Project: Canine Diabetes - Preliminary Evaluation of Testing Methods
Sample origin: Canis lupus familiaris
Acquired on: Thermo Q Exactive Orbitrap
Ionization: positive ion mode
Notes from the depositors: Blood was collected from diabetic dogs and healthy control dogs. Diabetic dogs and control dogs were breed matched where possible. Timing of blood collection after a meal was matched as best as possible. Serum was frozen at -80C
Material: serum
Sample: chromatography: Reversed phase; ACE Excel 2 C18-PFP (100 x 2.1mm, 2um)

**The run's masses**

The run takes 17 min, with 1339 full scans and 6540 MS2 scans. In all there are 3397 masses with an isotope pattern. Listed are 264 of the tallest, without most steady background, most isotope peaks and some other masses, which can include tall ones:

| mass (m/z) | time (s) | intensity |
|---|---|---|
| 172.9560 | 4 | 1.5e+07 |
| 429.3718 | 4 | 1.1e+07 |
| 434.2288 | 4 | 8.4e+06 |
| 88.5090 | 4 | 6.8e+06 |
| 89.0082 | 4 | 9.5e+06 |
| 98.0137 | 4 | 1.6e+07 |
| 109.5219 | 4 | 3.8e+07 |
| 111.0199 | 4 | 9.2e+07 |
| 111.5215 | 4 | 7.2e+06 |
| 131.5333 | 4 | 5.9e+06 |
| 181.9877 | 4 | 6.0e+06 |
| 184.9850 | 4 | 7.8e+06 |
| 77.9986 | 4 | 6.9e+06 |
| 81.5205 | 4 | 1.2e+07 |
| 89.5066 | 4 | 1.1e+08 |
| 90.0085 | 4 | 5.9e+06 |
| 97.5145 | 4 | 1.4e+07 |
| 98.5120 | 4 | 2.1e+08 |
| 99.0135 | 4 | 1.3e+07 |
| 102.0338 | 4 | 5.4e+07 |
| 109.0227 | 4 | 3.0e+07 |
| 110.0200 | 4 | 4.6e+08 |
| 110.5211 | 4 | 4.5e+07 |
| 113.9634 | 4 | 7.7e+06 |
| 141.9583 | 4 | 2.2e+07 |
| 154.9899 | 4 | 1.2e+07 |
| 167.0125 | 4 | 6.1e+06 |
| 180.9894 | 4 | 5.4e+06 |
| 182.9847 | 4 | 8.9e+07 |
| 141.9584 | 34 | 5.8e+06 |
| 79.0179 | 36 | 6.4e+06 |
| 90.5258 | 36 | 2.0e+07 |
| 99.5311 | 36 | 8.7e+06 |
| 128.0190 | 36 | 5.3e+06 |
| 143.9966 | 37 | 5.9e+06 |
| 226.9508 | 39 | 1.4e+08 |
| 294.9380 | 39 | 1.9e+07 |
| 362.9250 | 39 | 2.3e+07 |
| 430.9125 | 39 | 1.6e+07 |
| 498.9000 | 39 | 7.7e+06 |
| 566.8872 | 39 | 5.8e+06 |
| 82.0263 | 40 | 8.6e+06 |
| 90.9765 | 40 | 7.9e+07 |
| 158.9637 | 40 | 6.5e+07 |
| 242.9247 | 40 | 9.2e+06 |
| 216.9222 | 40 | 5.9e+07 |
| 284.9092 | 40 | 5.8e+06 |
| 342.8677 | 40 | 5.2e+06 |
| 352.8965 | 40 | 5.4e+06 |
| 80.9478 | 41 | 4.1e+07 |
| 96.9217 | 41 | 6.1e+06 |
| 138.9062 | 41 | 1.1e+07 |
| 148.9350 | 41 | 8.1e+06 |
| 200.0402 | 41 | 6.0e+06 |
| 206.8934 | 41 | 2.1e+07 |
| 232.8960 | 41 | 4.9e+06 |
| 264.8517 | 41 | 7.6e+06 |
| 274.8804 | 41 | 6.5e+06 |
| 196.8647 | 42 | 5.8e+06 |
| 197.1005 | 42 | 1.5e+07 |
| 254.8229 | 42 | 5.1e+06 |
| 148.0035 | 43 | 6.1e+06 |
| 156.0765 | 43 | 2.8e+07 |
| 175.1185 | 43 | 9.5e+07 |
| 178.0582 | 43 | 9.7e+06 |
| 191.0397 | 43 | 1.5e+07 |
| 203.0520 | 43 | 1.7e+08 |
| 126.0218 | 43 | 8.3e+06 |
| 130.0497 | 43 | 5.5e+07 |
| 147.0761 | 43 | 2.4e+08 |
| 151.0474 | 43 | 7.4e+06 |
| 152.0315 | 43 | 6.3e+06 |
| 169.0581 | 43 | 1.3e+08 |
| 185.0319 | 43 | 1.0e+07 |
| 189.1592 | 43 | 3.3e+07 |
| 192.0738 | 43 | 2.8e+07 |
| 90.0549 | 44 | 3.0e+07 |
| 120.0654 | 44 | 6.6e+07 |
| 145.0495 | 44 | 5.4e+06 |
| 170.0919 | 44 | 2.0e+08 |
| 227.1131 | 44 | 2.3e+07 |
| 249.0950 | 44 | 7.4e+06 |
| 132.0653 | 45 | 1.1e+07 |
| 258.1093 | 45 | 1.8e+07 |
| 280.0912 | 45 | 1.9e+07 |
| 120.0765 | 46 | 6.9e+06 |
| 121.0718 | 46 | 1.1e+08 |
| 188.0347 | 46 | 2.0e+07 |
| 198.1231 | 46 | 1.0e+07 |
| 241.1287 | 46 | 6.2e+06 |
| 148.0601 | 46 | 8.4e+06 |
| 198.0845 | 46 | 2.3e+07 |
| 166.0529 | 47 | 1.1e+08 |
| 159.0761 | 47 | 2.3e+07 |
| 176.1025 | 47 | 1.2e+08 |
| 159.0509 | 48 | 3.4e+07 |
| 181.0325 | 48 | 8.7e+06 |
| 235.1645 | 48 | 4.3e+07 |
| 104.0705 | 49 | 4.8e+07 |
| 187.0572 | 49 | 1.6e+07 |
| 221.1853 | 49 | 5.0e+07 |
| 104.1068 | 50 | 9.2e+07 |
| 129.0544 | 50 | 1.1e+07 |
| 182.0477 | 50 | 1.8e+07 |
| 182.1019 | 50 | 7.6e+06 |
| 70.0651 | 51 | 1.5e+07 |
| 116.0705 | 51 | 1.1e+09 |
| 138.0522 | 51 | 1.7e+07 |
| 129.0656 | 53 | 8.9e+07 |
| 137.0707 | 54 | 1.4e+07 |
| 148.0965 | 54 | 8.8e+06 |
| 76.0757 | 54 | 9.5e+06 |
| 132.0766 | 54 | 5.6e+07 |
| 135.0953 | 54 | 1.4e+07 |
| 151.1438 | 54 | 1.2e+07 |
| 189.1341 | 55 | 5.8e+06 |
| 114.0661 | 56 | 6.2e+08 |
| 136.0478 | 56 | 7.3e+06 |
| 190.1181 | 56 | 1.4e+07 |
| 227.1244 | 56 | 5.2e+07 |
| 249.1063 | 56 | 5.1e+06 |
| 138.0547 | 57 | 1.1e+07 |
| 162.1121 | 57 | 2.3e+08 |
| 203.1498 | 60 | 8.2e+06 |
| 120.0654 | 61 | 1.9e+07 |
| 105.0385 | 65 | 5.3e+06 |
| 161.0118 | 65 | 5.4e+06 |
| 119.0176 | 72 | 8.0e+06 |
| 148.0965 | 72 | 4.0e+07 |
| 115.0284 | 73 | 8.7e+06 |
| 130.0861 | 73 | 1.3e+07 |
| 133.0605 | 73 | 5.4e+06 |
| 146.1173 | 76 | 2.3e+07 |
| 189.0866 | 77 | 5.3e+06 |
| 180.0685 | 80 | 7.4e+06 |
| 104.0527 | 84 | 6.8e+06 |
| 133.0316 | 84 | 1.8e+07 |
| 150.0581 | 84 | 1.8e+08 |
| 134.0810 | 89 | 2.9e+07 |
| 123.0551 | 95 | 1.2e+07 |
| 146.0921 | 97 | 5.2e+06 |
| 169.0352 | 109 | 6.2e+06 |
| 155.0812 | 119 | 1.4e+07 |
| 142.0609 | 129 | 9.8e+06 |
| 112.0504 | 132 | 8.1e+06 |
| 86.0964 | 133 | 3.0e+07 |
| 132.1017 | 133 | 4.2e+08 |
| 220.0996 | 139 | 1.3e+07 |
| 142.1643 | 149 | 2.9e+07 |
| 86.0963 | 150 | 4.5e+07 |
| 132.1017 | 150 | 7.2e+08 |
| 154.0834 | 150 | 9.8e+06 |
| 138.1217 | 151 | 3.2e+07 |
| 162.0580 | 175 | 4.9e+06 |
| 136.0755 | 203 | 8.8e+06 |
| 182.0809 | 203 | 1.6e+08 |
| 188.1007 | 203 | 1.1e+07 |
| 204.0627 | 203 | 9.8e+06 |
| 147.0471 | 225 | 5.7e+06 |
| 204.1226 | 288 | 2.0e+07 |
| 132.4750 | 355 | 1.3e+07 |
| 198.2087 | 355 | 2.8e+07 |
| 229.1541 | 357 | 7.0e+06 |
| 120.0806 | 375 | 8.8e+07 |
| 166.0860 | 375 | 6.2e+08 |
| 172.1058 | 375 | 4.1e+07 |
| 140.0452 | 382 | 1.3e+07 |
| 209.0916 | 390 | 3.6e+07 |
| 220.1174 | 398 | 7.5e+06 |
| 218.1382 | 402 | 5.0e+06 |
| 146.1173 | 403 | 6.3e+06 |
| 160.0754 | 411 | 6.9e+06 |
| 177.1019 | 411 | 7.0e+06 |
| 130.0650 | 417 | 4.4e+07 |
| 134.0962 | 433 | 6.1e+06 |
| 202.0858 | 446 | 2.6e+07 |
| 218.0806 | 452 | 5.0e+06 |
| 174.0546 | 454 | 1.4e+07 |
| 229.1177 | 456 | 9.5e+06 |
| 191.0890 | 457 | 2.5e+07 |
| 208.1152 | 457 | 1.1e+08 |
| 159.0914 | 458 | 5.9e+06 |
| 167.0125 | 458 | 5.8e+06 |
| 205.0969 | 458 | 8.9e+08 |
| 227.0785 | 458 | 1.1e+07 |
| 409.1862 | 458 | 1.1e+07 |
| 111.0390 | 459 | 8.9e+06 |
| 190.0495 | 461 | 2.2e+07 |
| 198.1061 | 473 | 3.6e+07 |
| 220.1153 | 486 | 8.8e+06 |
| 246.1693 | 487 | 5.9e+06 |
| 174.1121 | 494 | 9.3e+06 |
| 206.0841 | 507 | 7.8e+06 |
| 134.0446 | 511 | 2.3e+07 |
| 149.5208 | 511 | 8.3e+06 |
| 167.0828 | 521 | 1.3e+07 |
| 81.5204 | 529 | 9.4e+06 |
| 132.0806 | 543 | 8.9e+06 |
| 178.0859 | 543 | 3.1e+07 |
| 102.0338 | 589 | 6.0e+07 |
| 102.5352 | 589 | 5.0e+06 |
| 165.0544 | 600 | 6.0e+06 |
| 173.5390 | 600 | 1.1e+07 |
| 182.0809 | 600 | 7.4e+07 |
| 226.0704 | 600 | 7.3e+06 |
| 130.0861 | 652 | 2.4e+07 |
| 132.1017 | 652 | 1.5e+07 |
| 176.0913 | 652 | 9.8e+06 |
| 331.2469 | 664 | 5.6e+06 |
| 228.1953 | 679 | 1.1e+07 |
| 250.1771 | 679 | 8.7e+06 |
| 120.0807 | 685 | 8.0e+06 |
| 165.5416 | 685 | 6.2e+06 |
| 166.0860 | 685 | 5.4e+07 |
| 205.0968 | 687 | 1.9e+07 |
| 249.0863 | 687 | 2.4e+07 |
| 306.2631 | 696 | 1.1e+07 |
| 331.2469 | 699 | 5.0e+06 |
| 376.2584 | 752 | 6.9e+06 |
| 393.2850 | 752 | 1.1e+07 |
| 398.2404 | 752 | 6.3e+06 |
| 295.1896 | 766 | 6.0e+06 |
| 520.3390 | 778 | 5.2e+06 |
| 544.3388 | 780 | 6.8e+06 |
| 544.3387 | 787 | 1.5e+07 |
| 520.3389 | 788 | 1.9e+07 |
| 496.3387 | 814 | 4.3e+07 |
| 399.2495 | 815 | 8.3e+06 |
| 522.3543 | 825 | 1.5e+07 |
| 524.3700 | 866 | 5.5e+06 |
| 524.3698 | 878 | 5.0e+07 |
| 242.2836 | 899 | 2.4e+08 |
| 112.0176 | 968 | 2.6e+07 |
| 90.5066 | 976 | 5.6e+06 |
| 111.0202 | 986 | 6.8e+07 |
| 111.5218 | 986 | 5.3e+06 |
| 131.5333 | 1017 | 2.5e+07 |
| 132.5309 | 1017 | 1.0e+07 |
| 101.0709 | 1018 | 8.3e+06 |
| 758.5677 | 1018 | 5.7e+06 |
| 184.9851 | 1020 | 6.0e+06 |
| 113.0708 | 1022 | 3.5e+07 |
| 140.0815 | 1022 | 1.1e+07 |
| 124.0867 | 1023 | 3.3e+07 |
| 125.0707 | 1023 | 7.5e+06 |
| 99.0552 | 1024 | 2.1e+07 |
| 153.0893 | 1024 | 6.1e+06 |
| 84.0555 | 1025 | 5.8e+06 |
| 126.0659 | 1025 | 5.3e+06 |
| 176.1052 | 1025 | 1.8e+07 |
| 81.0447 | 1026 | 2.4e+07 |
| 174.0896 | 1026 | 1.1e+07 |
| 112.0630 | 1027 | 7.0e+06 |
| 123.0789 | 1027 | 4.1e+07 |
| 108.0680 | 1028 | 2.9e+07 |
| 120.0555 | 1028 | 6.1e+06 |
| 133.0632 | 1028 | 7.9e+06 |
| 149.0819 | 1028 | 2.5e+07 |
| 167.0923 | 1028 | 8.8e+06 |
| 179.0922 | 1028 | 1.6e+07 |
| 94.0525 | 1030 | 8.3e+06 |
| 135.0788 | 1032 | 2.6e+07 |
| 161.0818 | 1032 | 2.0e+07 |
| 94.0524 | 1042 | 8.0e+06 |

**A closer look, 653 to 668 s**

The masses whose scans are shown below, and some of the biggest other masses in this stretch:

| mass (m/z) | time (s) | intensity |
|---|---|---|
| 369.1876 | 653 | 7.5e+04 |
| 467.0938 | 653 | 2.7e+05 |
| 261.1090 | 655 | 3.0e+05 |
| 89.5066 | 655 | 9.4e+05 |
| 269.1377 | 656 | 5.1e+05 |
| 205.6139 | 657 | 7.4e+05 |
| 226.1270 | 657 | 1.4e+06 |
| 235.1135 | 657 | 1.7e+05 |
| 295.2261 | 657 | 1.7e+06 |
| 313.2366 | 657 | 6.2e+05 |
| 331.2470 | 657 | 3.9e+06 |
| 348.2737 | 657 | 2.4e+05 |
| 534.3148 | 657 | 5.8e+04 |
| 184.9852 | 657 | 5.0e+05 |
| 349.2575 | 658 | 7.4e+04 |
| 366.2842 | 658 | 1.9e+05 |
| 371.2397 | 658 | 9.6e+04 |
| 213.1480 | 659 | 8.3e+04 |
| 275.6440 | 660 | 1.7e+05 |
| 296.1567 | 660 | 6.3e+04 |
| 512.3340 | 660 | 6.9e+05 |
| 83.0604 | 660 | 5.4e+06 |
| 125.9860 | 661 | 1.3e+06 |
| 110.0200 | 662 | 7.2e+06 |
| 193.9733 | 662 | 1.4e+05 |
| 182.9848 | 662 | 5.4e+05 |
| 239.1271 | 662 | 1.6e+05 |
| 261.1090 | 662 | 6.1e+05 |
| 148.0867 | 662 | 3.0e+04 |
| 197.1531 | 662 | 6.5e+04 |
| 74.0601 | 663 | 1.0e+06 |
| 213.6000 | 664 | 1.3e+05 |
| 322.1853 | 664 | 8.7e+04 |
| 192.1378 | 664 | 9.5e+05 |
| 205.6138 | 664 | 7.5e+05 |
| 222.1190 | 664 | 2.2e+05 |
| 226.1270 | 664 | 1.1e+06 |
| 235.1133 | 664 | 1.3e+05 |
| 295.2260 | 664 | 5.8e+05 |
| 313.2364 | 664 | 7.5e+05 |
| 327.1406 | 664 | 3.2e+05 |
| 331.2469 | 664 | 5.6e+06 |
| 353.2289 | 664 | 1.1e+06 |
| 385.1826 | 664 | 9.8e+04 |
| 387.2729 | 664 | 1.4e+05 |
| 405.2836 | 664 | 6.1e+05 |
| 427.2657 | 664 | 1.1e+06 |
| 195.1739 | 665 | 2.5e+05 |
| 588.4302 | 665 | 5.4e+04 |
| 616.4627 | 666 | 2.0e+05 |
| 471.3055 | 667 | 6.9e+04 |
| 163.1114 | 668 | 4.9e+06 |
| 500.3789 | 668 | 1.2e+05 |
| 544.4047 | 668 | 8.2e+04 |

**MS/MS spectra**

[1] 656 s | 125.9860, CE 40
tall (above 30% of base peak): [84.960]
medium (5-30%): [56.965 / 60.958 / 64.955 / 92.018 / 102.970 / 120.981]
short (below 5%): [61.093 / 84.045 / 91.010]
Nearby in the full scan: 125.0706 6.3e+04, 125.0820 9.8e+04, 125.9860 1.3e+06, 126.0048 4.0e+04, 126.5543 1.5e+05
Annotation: Reads as calcium adduct ion (CaC3H4NO2+). Estimated probability 0.65.

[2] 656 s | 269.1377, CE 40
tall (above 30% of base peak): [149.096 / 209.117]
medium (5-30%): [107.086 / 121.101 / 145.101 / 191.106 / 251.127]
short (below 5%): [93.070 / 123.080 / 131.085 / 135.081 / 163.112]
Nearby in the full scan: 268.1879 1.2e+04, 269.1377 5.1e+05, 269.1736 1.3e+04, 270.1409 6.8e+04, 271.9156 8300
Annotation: Composition C14H21O5+; not identified further. Estimated probability 1.00.
Peak assignments: 251.127 C14H19O4+ loss of H2O; 209.117 C12H17O3+ loss of C2H4O2; 191.106 C12H15O2+ loss of C2H6O3; 149.096 C10H13O+ loss of C4H8O4; 145.101 C11H13+ loss of C3H8O5; 131.085 C10H11+ loss of C4H10O5; 123.080 C8H11O+ loss of C6H10O4; 121.101 C9H13+ loss of C5H8O5; 107.086 C8H11+ loss of C6H10O5

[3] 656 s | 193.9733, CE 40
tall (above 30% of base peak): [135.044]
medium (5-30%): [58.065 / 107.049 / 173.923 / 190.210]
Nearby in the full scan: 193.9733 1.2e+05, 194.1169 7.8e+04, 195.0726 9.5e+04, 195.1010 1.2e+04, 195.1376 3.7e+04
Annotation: Unassigned.

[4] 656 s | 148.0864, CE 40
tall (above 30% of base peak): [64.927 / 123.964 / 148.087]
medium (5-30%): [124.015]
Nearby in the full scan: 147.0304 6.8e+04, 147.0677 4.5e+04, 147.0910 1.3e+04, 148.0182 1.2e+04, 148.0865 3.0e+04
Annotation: Likely inorganic or metal-containing ion. This scan alone may not settle the call. Estimated probability 0.78.

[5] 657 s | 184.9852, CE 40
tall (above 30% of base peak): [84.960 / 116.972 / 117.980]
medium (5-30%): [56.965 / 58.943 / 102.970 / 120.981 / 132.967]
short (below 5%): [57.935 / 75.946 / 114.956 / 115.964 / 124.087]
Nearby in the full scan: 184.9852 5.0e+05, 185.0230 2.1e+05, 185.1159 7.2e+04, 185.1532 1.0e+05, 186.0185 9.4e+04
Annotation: Likely inorganic or metal-containing ion. Estimated probability 0.80.

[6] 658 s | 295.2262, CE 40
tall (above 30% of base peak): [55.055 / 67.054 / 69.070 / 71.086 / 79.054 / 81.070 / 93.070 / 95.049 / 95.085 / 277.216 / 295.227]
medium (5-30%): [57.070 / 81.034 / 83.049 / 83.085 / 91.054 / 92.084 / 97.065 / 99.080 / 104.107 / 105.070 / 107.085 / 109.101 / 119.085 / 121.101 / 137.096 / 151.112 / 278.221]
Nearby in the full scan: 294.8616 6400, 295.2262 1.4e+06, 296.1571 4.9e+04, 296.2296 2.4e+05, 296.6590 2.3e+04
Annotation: Composition C18H31O3+; not identified further. Estimated probability 1.00.
Peak assignments: 295.227 C18H31O3+ precursor; 277.216 C18H29O2+ loss of H2O; 151.112 C10H15O+ loss of C8H16O2; 137.096 C9H13O+ loss of C9H18O2; 121.101 C9H13+ loss of C9H18O3; 119.085 C9H11+ loss of C9H20O3; 109.101 C8H13+ loss of C10H18O3; 107.085 C8H11+ loss of C10H20O3; 105.070 C8H9+ loss of C10H22O3; 99.080 C6H11O+ loss of C12H20O2; 97.065 C6H9O+ loss of C12H22O2; 95.085 C7H11+; 95.049 C6H7O+; 93.070 C7H9+; 91.054 C7H7+; 83.085 C6H11+; 83.049 C5H7O+; 81.070 C6H9+; 81.034 C5H5O+; 79.054 C6H7+; 71.086 C5H11+; 69.070 C5H9+; 67.054 C5H7+; 57.070 C4H9+; 55.055 C4H7+

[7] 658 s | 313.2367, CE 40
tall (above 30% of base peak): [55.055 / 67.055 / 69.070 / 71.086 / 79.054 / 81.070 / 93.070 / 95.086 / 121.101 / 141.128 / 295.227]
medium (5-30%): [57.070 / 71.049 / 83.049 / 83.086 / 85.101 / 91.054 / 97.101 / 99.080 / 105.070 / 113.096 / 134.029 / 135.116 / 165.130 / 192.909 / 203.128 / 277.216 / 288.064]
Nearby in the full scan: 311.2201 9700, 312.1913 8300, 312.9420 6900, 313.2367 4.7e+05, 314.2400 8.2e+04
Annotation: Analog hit: FA 18:3;O | [M+H]+ | delta +18.0106 | +H2O. Ion formula C18H33O4+. The formula is firmer than the structure.
Peak assignments: 295.227 C18H31O3+ loss of H2O; 277.216 C18H29O2+ loss of 2 H2O; 141.128 C9H17O+ loss of C9H16O3; 135.116 C10H15+ loss of C8H18O4; 121.101 C9H13+ loss of C9H20O4; 113.096 C7H13O+; 105.070 C8H9+; 99.080 C6H11O+; 97.101 C7H13+; 95.086 C7H11+; 93.070 C7H9+; 91.054 C7H7+; 85.101 C6H13+; 83.086 C6H11+; 83.049 C5H7O+; 81.070 C6H9+; 79.054 C6H7+; 71.086 C5H11+; 71.049 C4H7O+; 69.070 C5H9+; 67.055 C5H7+; 57.070 C4H9+; 55.055 C4H7+

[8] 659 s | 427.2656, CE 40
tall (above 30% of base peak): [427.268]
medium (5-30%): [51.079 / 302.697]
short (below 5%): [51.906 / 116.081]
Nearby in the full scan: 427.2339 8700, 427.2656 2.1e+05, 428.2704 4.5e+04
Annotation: Composition C21H40NaO7+; not identified further. This ion alone may not settle the call.

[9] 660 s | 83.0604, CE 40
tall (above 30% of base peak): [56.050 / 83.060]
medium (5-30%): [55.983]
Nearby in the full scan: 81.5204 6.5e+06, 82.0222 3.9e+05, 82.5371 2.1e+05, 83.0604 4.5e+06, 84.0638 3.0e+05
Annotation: C4H7N2+; most likely C4H6N2 as [M+H]+. No structure assigned. This scan alone may not settle the call. Estimated probability 0.90.
Peak assignments: 83.060 C4H7N2+ precursor; 56.050 C3H6N+ loss of HCN
Ranked candidates for C4H6N2 [M+H]+: Fomepizole, Cc1cn[nH]c1 0.34; 4-methylimidazole, Cc1cnc[nH]1 0.06; not listed 0.60

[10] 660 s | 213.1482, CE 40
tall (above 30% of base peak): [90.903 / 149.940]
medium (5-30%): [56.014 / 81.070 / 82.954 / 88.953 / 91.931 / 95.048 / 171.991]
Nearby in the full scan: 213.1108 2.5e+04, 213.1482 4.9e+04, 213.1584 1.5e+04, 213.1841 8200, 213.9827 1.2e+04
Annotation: Tentative composition C12H21O3+. This spectrum alone may not be enough to confirm it. Some main peaks are unassigned, so the spectrum may be mixed.

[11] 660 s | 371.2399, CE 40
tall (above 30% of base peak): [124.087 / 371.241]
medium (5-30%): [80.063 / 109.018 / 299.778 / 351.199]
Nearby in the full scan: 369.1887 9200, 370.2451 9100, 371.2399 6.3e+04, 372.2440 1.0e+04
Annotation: Composition C18H36NaO6+; not identified further. This ion alone may not settle the call.

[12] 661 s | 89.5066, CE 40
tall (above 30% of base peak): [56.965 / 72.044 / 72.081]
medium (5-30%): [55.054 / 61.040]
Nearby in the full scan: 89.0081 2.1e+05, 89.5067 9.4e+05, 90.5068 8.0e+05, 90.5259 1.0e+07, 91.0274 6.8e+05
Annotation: No confident match or formula.

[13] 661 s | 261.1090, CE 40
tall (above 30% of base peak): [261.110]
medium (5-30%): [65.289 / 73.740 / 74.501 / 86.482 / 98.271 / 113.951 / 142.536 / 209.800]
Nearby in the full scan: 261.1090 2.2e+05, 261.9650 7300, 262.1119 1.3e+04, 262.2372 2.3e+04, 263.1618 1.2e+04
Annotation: Composition C13H18NaO4+; not identified further. This ion alone may not settle the call.

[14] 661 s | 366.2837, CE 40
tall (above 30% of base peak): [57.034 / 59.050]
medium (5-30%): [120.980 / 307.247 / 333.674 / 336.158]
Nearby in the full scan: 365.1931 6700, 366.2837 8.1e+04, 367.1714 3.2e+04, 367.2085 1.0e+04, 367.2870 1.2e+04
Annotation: Comes out with scan 11, and the two masses fit one molecule, C18H36O6, as [M+Na]+ there and [M+NH4]+ here. The ion is then C18H40NO6+.
Peak assignments: 307.247 C16H35O5+ loss of C2H5NO; 59.050 C3H7O+; 57.034 C3H5O+
Ranked candidates for C18H36O6 [M+NH4]+: Lauryl glucoside, CCCCCCCCCCCCOC1OC(CO)C(O)C(O)C1O 0.26; not listed 0.74

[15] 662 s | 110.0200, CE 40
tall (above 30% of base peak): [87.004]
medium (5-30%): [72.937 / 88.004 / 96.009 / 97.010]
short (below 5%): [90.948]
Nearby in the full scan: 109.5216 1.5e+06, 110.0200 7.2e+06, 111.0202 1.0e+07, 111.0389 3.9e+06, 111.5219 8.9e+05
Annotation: Likely inorganic or metal-containing ion. Estimated probability 0.92.

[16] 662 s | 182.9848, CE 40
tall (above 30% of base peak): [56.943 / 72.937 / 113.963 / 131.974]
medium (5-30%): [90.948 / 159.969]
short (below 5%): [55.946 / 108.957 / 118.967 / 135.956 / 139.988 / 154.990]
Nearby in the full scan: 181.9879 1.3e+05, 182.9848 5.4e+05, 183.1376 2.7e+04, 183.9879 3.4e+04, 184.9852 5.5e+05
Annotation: Likely inorganic or metal-containing ion. Estimated probability 0.80.

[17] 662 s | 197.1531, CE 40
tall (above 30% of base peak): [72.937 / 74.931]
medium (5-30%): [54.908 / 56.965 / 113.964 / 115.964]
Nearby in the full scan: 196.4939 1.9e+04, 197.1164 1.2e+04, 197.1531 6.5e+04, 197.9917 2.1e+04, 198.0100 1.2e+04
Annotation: Tentative composition C12H21O2+. This scan alone may not settle the call. Some main peaks are unassigned, so the spectrum may be mixed.

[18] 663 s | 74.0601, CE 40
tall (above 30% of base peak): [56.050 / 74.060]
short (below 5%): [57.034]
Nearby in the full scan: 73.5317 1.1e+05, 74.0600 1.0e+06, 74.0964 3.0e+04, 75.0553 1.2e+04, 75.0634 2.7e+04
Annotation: [M+H]+ of C3H7NO; best candidate, uncertain: Aminoacetone, CC(=O)CN. Estimated probability 0.52.
Peak assignments: 74.060 C3H8NO+ precursor; 57.034 C3H5O+ loss of NH3; 56.050 C3H6N+ loss of H2O
Ranked candidates for C3H7NO [M+H]+: Aminoacetone, CC(=O)CN 0.52; not listed 0.48

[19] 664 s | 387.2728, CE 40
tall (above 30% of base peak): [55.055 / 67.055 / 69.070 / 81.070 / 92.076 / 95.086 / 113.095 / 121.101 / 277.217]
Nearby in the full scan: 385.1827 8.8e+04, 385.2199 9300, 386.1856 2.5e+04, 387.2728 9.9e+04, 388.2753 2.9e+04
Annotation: Tentative composition C21H39O6+. Estimated probability 0.67.
Peak assignments: 277.217 C18H29O2+; 121.101 C9H13+; 95.086 C7H11+; 81.070 C6H9+; 69.070 C5H9+; 67.055 C5H7+; 55.055 C4H7+

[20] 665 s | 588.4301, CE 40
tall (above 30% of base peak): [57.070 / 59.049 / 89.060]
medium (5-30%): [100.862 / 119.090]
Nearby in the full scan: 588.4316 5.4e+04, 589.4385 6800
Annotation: Not annotated.

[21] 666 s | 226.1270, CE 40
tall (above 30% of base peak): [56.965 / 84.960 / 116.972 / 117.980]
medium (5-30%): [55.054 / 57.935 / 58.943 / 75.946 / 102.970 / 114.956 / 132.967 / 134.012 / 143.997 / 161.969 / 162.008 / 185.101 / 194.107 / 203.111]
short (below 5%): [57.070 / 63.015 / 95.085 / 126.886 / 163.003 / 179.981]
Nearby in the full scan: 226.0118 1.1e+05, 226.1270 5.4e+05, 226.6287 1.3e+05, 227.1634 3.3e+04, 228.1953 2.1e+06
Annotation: Likely multiply charged ion. This ion alone may not settle the call. Estimated probability 0.90.

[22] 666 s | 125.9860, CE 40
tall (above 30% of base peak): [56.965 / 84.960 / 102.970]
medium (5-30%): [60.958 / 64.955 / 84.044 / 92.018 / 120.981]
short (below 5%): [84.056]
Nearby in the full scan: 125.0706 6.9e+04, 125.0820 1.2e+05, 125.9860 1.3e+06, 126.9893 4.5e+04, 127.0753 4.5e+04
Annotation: Likely inorganic or metal-containing ion. Estimated probability 0.80.

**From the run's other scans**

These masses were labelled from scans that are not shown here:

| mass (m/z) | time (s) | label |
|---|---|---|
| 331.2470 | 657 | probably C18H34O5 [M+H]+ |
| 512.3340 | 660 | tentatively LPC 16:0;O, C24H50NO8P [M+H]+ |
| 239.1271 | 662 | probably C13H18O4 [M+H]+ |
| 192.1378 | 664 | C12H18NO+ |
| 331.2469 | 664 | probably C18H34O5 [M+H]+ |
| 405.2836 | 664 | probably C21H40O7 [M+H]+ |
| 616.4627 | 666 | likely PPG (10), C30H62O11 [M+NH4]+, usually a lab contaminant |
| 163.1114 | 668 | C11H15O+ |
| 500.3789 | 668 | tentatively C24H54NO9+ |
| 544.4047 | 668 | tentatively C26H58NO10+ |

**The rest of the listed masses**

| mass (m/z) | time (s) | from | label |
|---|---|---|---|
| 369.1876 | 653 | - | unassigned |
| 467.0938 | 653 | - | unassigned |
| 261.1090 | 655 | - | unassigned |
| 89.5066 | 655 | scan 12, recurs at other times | unassigned (perhaps background, or a peak's tail) |
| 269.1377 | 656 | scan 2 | C14H21O5+ |
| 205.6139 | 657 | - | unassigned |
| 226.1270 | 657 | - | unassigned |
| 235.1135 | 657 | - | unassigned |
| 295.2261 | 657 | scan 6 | C18H31O3+ |
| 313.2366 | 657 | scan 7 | C18H33O4+ |
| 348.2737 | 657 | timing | probably [M+NH4]+ of the molecule that gives 331.2470 (C18H34O5) |
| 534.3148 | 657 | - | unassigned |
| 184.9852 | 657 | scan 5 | probably an inorganic or metal-containing ion |
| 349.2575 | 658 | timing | probably [M+H]+ of the molecule that gives 366.2842 (tentatively C18H36O6) |
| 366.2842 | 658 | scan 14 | tentatively C18H40NO6+, which with 349.2575 and 371.2397 fits [M+NH4]+ of C18H36O6 |
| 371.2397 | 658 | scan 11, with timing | probably [M+Na]+ of the molecule that gives 366.2842 (tentatively C18H36O6) |
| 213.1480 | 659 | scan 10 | tentatively C12H21O3+ (the spectrum may be mixed) |
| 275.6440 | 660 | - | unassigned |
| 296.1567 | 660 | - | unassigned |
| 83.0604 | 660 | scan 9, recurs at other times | probably C4H6N2 [M+H]+ (perhaps background, or a peak's tail) |
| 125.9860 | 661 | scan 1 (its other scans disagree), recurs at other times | probably a calcium adduct ion (perhaps background, or a peak's tail) |
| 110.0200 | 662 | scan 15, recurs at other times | probably an inorganic or metal-containing ion (perhaps background, or a peak's tail) |
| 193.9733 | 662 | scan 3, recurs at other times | unassigned (perhaps background, or a peak's tail) |
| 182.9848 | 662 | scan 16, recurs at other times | probably an inorganic or metal-containing ion (perhaps background, or a peak's tail) |
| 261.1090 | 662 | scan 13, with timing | probably [M+Na]+ of the molecule that gives 239.1271 (C13H18O4) |
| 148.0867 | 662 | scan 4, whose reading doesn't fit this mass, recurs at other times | unassigned (perhaps background, or a peak's tail) |
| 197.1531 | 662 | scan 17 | tentatively C12H21O2+ (the spectrum may be mixed) |
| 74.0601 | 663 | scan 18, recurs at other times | tentatively Aminoacetone, C3H7NO [M+H]+ (perhaps background, or a peak's tail) |
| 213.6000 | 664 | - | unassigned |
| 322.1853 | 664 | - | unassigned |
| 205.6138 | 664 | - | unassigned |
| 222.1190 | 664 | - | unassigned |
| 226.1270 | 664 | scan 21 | probably a multiply charged ion |
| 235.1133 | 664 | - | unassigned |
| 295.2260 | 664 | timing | probably [M+H-2H2O]+ of the molecule that gives 331.2469 (C18H34O5) |
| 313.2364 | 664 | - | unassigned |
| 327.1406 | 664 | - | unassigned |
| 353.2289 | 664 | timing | probably [M+Na]+ of the molecule that gives 331.2469 (C18H34O5) |
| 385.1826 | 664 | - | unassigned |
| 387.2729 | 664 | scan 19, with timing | probably [M+H-H2O]+ of the molecule that gives 405.2836 (C21H40O7) |
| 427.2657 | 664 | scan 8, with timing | probably [M+Na]+ of the molecule that gives 405.2836 (C21H40O7) |
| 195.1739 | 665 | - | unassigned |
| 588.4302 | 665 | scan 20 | unassigned |
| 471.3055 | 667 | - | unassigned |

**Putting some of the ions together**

- At 657 s, 2 masses probably come from one molecule, C18H34O5: 331.2470 [M+H]+ and 348.2737 [M+NH4]+.
- At 658 s, 3 masses probably come from one molecule, C18H36O6: 366.2842 [M+NH4]+, 349.2575 [M+H]+ and 371.2397 [M+Na]+.
- At 662 s, 2 masses probably come from one molecule, C13H18O4: 239.1271 [M+H]+ and 261.1090 [M+Na]+.
- At 664 s, 3 masses probably come from one molecule, C18H34O5: 331.2469 [M+H]+, 353.2289 [M+Na]+ and 295.2260 [M+H-2H2O]+.
- At 664 s, 3 masses probably come from one molecule, C21H40O7: 405.2836 [M+H]+, 427.2657 [M+Na]+ and 387.2729 [M+H-H2O]+.